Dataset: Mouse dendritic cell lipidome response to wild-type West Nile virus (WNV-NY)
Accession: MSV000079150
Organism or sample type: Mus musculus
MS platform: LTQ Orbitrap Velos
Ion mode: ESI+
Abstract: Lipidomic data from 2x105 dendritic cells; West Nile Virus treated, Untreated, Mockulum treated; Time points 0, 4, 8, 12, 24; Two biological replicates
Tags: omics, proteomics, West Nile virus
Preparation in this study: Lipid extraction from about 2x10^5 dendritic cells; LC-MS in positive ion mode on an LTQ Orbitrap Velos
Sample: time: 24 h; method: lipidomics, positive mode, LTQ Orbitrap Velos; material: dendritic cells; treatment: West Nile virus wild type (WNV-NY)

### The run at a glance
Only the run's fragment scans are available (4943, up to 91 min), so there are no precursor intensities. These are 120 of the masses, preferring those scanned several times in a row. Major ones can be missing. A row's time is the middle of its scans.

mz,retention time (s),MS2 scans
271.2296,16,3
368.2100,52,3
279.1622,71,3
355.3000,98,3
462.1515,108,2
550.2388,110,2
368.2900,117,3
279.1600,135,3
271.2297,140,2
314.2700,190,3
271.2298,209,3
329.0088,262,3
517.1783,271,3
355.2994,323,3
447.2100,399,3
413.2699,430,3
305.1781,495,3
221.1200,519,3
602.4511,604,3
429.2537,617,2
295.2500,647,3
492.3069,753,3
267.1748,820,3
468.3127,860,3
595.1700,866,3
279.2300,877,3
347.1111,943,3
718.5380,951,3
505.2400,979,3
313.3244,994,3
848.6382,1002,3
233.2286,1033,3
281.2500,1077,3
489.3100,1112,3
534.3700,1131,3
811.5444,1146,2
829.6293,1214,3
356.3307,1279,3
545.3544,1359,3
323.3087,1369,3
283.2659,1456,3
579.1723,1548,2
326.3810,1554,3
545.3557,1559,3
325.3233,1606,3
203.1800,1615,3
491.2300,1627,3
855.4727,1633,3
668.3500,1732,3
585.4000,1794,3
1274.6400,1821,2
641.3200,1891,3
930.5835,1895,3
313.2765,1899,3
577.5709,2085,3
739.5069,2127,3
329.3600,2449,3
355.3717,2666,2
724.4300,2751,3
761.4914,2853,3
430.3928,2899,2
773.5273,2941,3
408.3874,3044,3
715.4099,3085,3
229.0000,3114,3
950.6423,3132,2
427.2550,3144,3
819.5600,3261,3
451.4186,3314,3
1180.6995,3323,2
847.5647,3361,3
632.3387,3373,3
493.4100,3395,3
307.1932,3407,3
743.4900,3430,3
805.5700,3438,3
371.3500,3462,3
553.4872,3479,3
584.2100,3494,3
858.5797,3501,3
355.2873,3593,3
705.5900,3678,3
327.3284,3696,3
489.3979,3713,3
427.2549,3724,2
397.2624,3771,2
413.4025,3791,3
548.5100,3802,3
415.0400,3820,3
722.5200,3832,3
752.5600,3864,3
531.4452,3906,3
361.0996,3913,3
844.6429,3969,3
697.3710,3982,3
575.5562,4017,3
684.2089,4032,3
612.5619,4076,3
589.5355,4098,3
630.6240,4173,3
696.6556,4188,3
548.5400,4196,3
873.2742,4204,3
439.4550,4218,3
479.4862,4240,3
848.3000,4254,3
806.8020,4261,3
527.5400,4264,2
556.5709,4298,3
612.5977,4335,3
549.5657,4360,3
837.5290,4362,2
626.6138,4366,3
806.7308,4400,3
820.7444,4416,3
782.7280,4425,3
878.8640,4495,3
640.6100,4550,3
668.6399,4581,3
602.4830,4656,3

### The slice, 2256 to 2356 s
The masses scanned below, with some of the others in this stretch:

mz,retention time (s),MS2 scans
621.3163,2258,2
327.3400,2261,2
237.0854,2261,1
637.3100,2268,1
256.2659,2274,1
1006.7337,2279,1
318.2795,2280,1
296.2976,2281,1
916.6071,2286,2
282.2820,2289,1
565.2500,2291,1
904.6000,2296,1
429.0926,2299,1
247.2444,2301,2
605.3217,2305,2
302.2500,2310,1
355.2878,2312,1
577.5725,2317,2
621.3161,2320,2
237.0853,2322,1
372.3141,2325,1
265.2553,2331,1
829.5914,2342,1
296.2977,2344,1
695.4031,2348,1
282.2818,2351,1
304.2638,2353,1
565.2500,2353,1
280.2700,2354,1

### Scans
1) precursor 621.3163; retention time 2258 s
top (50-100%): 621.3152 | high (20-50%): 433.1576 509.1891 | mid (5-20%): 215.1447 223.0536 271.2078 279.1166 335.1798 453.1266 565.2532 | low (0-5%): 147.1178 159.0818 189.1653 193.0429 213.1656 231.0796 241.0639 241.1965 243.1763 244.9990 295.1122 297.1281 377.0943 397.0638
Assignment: Likely formula C33H50O7P2 ([M+H]+, ion C33H51O7P2+).
Assigned peaks:
147.1178 C11H15+
159.0818 C11H11O+
213.1656 C16H21+
215.1447 C15H19O+
223.0536 C11H12O3P+
241.1965 C18H25+
243.1763 C17H23O+
244.9990 C5H11O7P2+
271.2078 C19H27O+
279.1166 C15H20O3P+
335.1798 C19H28O3P+
377.0943 C15H23O7P2+
397.0638 C17H19O7P2+
433.1576 C19H31O7P2+ (loss of C14H20)
453.1266 C21H27O7P2+ (loss of C12H24)
509.1891 C25H35O7P2+ (loss of C8H16)
565.2532 C29H43O7P2+ (loss of C4H8)
621.3152 precursor

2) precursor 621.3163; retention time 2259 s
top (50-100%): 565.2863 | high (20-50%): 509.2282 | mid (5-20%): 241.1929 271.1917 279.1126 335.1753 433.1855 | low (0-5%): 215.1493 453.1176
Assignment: The ion is C33H51O7P2+. A better scan would help confirm this.

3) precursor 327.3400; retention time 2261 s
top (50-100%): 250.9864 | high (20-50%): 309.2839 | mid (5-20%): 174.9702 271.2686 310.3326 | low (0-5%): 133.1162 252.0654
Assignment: The ion is C20H43N2O+. A better scan would help confirm this. Much of the strong signal is not assigned to this ion.

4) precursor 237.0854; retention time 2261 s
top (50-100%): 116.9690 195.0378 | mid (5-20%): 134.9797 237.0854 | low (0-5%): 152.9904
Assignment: Reads as calcium adduct ion (CaC8H21O3S+).

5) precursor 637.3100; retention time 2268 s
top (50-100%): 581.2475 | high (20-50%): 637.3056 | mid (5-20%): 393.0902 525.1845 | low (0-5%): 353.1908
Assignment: Precursor loses C4H8 to 581.2475. Ranked ion formulas (unconfirmed): C33H51O8P2+, score 0.17. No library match.

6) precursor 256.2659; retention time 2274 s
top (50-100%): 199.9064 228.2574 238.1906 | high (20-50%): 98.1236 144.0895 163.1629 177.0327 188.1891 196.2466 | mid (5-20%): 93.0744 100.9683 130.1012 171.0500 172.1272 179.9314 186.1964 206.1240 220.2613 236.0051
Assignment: Ion formula probably C16H34NO+.

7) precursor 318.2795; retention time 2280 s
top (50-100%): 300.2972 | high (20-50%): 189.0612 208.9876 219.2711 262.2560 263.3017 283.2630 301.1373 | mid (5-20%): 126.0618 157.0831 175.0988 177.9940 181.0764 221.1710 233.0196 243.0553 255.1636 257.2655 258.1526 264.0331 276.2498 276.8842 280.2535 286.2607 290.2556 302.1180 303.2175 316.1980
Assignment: The ion is C19H37NNaO+. This ion alone may not settle the call. Much of the strong signal is not assigned to this ion.

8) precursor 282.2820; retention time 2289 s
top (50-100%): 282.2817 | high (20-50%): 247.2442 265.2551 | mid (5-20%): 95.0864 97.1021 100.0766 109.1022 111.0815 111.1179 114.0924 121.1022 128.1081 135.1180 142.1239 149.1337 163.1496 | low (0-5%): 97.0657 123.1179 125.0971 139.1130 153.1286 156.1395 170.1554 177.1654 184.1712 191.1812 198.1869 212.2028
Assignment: A weak lead: FA 18:1 amide, C18H35NO, [M+H]+.
Assigned peaks:
95.0864 C7H11+ (loss of C11H25NO)
97.0657 C6H9O+ (loss of C12H27N)
97.1021 C7H13+ (loss of C11H23NO)
100.0766 C5H10NO+ (loss of C13H26)
109.1022 C8H13+ (loss of C10H23NO)
111.0815 C7H11O+ (loss of C11H25N)
111.1179 C8H15+ (loss of C10H21NO)
114.0924 C6H12NO+ (loss of C12H24)
121.1022 C9H13+
123.1179 C9H15+ (loss of C9H21NO)
125.0971 C8H13O+ (loss of C10H23N)
128.1081 C7H14NO+ (loss of C11H22)
135.1180 C10H15+
139.1130 C9H15O+ (loss of C9H21N)
142.1239 C8H16NO+ (loss of C10H20)
149.1337 C11H17+
153.1286 C10H17O+ (loss of C8H19N)
156.1395 C9H18NO+ (loss of C9H18)
170.1554 C10H20NO+ (loss of C8H16)
184.1712 C11H22NO+ (loss of C7H14)
198.1869 C12H24NO+ (loss of C6H12)
212.2028 C13H26NO+ (loss of C5H10)
247.2442 C18H31+ (loss of H2O + NH3)
265.2551 C18H33O+ (loss of NH3)
282.2817 precursor

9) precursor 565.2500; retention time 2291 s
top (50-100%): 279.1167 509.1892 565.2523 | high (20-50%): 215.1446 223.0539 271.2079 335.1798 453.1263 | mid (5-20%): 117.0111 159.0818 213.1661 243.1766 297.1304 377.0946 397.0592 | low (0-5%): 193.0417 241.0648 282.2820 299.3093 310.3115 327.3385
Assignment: Ion formula probably C29H43O7P2+.
Assigned peaks:
159.0818 C11H11O+
213.1661 C16H21+
215.1446 C15H19O+
223.0539 C11H12O3P+
243.1766 C17H23O+
271.2079 C19H27O+
279.1167 C15H20O3P+
297.1304 C22H17O+
335.1798 C19H28O3P+
377.0946 C15H23O7P2+ (loss of C14H20)
453.1263 C21H27O7P2+ (loss of C8H16)
509.1892 C25H35O7P2+ (loss of C4H8)
565.2523 precursor

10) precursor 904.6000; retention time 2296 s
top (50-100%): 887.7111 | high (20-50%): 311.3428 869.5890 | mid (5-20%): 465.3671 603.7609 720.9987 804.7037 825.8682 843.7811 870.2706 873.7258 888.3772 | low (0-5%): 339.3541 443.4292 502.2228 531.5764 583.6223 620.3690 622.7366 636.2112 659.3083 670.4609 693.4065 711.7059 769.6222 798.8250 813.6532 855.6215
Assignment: Ion formula probably C47H87NO13P+. Much of the strong signal is not assigned to this ion.

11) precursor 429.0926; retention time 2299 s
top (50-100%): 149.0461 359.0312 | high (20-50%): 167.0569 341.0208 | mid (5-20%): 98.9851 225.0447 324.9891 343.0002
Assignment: Likely siloxane background ion.

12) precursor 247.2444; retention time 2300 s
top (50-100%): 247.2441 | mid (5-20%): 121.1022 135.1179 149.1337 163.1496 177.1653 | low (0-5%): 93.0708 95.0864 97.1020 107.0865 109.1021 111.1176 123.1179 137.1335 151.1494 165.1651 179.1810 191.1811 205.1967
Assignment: The ion is C18H31+.
Assigned peaks:
93.0708 C7H9+ (loss of C11H22)
95.0864 C7H11+ (loss of C11H20)
97.1020 C7H13+ (loss of C11H18)
107.0865 C8H11+ (loss of C10H20)
109.1021 C8H13+ (loss of C10H18)
121.1022 C9H13+ (loss of C9H18)
123.1179 C9H15+ (loss of C9H16)
135.1179 C10H15+ (loss of C8H16)
137.1335 C10H17+ (loss of C8H14)
149.1337 C11H17+ (loss of C7H14)
151.1494 C11H19+ (loss of C7H12)
163.1496 C12H19+ (loss of C6H12)
165.1651 C12H21+ (loss of C6H10)
177.1653 C13H21+ (loss of C5H10)
179.1810 C13H23+ (loss of C5H8)
191.1811 C14H23+ (loss of C4H8)
205.1967 C15H25+ (loss of C3H6)
247.2441 precursor

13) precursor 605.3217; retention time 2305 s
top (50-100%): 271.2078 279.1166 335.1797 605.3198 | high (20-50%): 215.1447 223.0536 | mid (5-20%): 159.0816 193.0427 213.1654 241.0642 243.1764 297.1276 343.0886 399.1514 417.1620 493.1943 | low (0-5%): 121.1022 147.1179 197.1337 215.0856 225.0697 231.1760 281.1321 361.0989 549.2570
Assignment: [M+H]+ of C33H50O6P2: Bis (2,4-di-tert-butylphenyl) pentaerythritol diphosphite, CC(C)(C)c1ccc(OP2OCC3(CO2)COP(Oc2ccc(C(C)(C)C)cc2C(C)(C)C)OC3)c(C(C)(C)C)c1, or an isomer much like it. Likely class: Benzene and substituted derivatives.
Chance of each structure for C33H50O6P2 [M+H]+:
Bis (2,4-di-tert-butylphenyl) pentaerythritol diphosphite, CC(C)(C)c1ccc(OP2OCC3(CO2)COP(Oc2ccc(C(C)(C)C)cc2C(C)(C)C)OC3)c(C(C)(C)C)c1, p=0.41
not listed, p=0.59
Assigned peaks:
121.1022 C9H13+
159.0816 C11H11O+
213.1654 C16H21+
215.1447 C15H19O+
223.0536 C11H12O3P+
225.0697 C11H14O3P+
243.1764 C17H23O+
271.2078 C19H27O+
279.1166 C15H20O3P+
281.1321 C15H22O3P+
335.1797 C19H28O3P+
343.0886 C15H21O5P2+
361.0989 C15H23O6P2+
399.1514 C19H29O5P2+
417.1620 C19H31O6P2+ (loss of C14H20)
493.1943 C25H35O6P2+ (loss of C8H16)
549.2570 C29H43O6P2+ (loss of C4H8)
605.3198 precursor

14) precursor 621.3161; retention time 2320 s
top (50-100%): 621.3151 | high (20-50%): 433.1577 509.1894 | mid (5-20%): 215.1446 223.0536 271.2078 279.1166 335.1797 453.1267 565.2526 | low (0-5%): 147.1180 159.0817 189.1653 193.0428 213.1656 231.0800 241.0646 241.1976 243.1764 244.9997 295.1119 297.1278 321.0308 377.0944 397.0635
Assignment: Likely formula C33H50O7P2 ([M+H]+, ion C33H51O7P2+). Likely class: Benzene and substituted derivatives.
Assigned peaks:
147.1180 C11H15+
159.0817 C11H11O+
213.1656 C16H21+
215.1446 C15H19O+
223.0536 C11H12O3P+
241.1976 C18H25+
243.1764 C17H23O+
244.9997 C5H11O7P2+
271.2078 C19H27O+
279.1166 C15H20O3P+
297.1278 C15H22O4P+
321.0308 C11H15O7P2+
335.1797 C19H28O3P+
377.0944 C15H23O7P2+
397.0635 C17H19O7P2+
433.1577 C19H31O7P2+ (loss of C14H20)
453.1267 C21H27O7P2+ (loss of C12H24)
509.1894 C25H35O7P2+ (loss of C8H16)
565.2526 C29H43O7P2+ (loss of C4H8)
621.3151 precursor

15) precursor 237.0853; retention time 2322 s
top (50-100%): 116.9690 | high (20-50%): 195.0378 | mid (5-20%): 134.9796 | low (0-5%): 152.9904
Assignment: Reads as calcium adduct ion (CaC8H21O3S+).

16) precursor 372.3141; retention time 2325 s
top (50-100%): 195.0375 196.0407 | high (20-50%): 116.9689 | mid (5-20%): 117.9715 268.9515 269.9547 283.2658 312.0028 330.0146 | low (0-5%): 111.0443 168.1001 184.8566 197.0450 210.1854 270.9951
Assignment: Ion formula probably C21H42NO4+. A better scan would help confirm this. Much of the strong signal is not assigned to this ion.

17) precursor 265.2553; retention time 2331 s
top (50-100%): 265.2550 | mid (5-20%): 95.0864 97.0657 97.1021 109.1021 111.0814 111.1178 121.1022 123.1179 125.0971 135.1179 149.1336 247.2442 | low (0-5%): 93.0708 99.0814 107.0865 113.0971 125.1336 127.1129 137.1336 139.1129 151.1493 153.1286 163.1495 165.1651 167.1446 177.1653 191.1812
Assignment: The ion is C18H33O+.
Assigned peaks:
93.0708 C7H9+ (loss of C11H24O)
95.0864 C7H11+ (loss of C11H22O)
97.0657 C6H9O+ (loss of C12H24)
97.1021 C7H13+ (loss of C11H20O)
99.0814 C6H11O+ (loss of C12H22)
107.0865 C8H11+ (loss of C10H22O)
109.1021 C8H13+ (loss of C10H20O)
111.0814 C7H11O+ (loss of C11H22)
111.1178 C8H15+ (loss of C10H18O)
113.0971 C7H13O+ (loss of C11H20)
121.1022 C9H13+ (loss of C9H20O)
123.1179 C9H15+ (loss of C9H18O)
125.0971 C8H13O+ (loss of C10H20)
125.1336 C9H17+ (loss of C9H16O)
127.1129 C8H15O+ (loss of C10H18)
135.1179 C10H15+ (loss of C8H18O)
137.1336 C10H17+ (loss of C8H16O)
139.1129 C9H15O+ (loss of C9H18)
149.1336 C11H17+ (loss of C7H16O)
151.1493 C11H19+ (loss of C7H14O)
153.1286 C10H17O+ (loss of C8H16)
163.1495 C12H19+ (loss of C6H14O)
165.1651 C12H21+ (loss of C6H12O)
167.1446 C11H19O+ (loss of C7H14)
177.1653 C13H21+ (loss of C5H12O)
191.1812 C14H23+ (loss of C4H10O)
247.2442 C18H31+ (loss of H2O)
265.2550 precursor

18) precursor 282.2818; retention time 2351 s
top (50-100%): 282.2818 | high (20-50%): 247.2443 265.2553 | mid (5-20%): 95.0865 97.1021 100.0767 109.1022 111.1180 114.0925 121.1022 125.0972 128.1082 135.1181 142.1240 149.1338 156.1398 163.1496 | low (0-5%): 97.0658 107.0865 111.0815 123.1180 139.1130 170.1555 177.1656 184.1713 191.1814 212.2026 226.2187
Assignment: A weak lead: FA 18:1 amide, C18H35NO, [M+H]+.
Assigned peaks:
95.0865 C7H11+ (loss of C11H25NO)
97.0658 C6H9O+ (loss of C12H27N)
97.1021 C7H13+ (loss of C11H23NO)
100.0767 C5H10NO+ (loss of C13H26)
107.0865 C8H11+
109.1022 C8H13+ (loss of C10H23NO)
111.0815 C7H11O+ (loss of C11H25N)
111.1180 C8H15+ (loss of C10H21NO)
114.0925 C6H12NO+ (loss of C12H24)
121.1022 C9H13+
123.1180 C9H15+ (loss of C9H21NO)
125.0972 C8H13O+ (loss of C10H23N)
128.1082 C7H14NO+ (loss of C11H22)
135.1181 C10H15+
139.1130 C9H15O+ (loss of C9H21N)
142.1240 C8H16NO+ (loss of C10H20)
149.1338 C11H17+
156.1398 C9H18NO+ (loss of C9H18)
170.1555 C10H20NO+ (loss of C8H16)
184.1713 C11H22NO+ (loss of C7H14)
212.2026 C13H26NO+ (loss of C5H10)
226.2187 C14H28NO+ (loss of C4H8)
247.2443 C18H31+ (loss of H2O + NH3)
265.2553 C18H33O+ (loss of NH3)
282.2818 precursor

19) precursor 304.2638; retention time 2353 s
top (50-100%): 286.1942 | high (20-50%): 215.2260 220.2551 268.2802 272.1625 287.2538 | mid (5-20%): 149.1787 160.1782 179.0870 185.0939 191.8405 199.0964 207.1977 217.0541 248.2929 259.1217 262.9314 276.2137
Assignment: The ion is C18H35NNaO+. This ion alone may not settle the call.

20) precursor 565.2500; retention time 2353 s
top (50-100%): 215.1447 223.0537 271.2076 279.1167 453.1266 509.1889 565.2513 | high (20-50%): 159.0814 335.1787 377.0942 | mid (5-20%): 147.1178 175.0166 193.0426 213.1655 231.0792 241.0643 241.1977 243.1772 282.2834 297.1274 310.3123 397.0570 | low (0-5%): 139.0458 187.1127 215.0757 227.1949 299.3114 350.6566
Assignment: Ion formula probably C29H43O7P2+.
Assigned peaks:
147.1178 C11H15+
159.0814 C11H11O+
175.0166 C6H8O4P+
213.1655 C16H21+
215.1447 C15H19O+
223.0537 C11H12O3P+
231.0792 C10H16O4P+
241.0643 C11H14O4P+
241.1977 C18H25+
243.1772 C17H23O+
271.2076 C19H27O+
279.1167 C15H20O3P+
297.1274 C15H22O4P+
377.0942 C15H23O7P2+ (loss of C14H20)
453.1266 C21H27O7P2+ (loss of C8H16)
509.1889 C25H35O7P2+ (loss of C4H8)
565.2513 precursor

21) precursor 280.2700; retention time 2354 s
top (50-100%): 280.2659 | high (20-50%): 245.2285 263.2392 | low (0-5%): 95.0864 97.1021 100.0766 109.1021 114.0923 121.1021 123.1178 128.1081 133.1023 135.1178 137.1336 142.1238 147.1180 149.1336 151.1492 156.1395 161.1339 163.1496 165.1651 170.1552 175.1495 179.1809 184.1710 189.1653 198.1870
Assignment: No formula scored well. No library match.

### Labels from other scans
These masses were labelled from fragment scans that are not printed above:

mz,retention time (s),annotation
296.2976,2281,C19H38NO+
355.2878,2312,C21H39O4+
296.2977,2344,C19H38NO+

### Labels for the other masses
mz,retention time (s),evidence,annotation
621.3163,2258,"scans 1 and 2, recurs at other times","probably C33H50O7P2 [M+H]+ (perhaps background, or a peak's tail)"
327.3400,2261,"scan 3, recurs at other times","probably C20H43N2O+ (the spectrum may be mixed) (perhaps background, or a peak's tail)"
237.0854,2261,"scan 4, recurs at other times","probably a calcium adduct ion (perhaps background, or a peak's tail)"
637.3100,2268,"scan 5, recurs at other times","no label (perhaps background, or a peak's tail)"
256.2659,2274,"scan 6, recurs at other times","tentatively C16H34NO+ (perhaps background, or a peak's tail)"
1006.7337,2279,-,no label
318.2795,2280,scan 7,probably C19H37NNaO+ (the spectrum may be mixed)
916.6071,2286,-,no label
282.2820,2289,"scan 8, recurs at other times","tentatively FA 18:1 amide, C18H35NO [M+H]+, usually a lab contaminant (perhaps background, or a peak's tail)"
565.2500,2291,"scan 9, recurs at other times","tentatively C29H43O7P2+ (perhaps background, or a peak's tail)"
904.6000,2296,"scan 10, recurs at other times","tentatively C47H87NO13P+ (the spectrum may be mixed) (perhaps background, or a peak's tail)"
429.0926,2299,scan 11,probably a siloxane background ion
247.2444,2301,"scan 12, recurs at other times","C18H31+ (perhaps background, or a peak's tail)"
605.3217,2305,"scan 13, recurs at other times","Bis (2,4-di-tert-butylphenyl) pentaerythritol diphosphite or an isomer, C33H50O6P2 [M+H]+, usually a lab contaminant (perhaps background, or a peak's tail)"
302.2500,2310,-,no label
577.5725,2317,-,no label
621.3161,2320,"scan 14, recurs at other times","probably C33H50O7P2 [M+H]+ (perhaps background, or a peak's tail)"
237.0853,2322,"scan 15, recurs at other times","probably a calcium adduct ion (perhaps background, or a peak's tail)"
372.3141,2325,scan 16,tentatively C21H42NO4+ (the spectrum may be mixed)
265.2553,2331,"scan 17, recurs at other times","C18H33O+ (perhaps background, or a peak's tail)"
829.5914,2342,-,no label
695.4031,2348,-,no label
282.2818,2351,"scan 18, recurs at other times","tentatively FA 18:1 amide, C18H35NO [M+H]+, usually a lab contaminant (perhaps background, or a peak's tail)"
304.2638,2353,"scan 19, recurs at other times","probably C18H35NNaO+ (perhaps background, or a peak's tail)"
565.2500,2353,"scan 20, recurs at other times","tentatively C29H43O7P2+ (perhaps background, or a peak's tail)"
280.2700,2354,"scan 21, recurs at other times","no label (perhaps background, or a peak's tail)"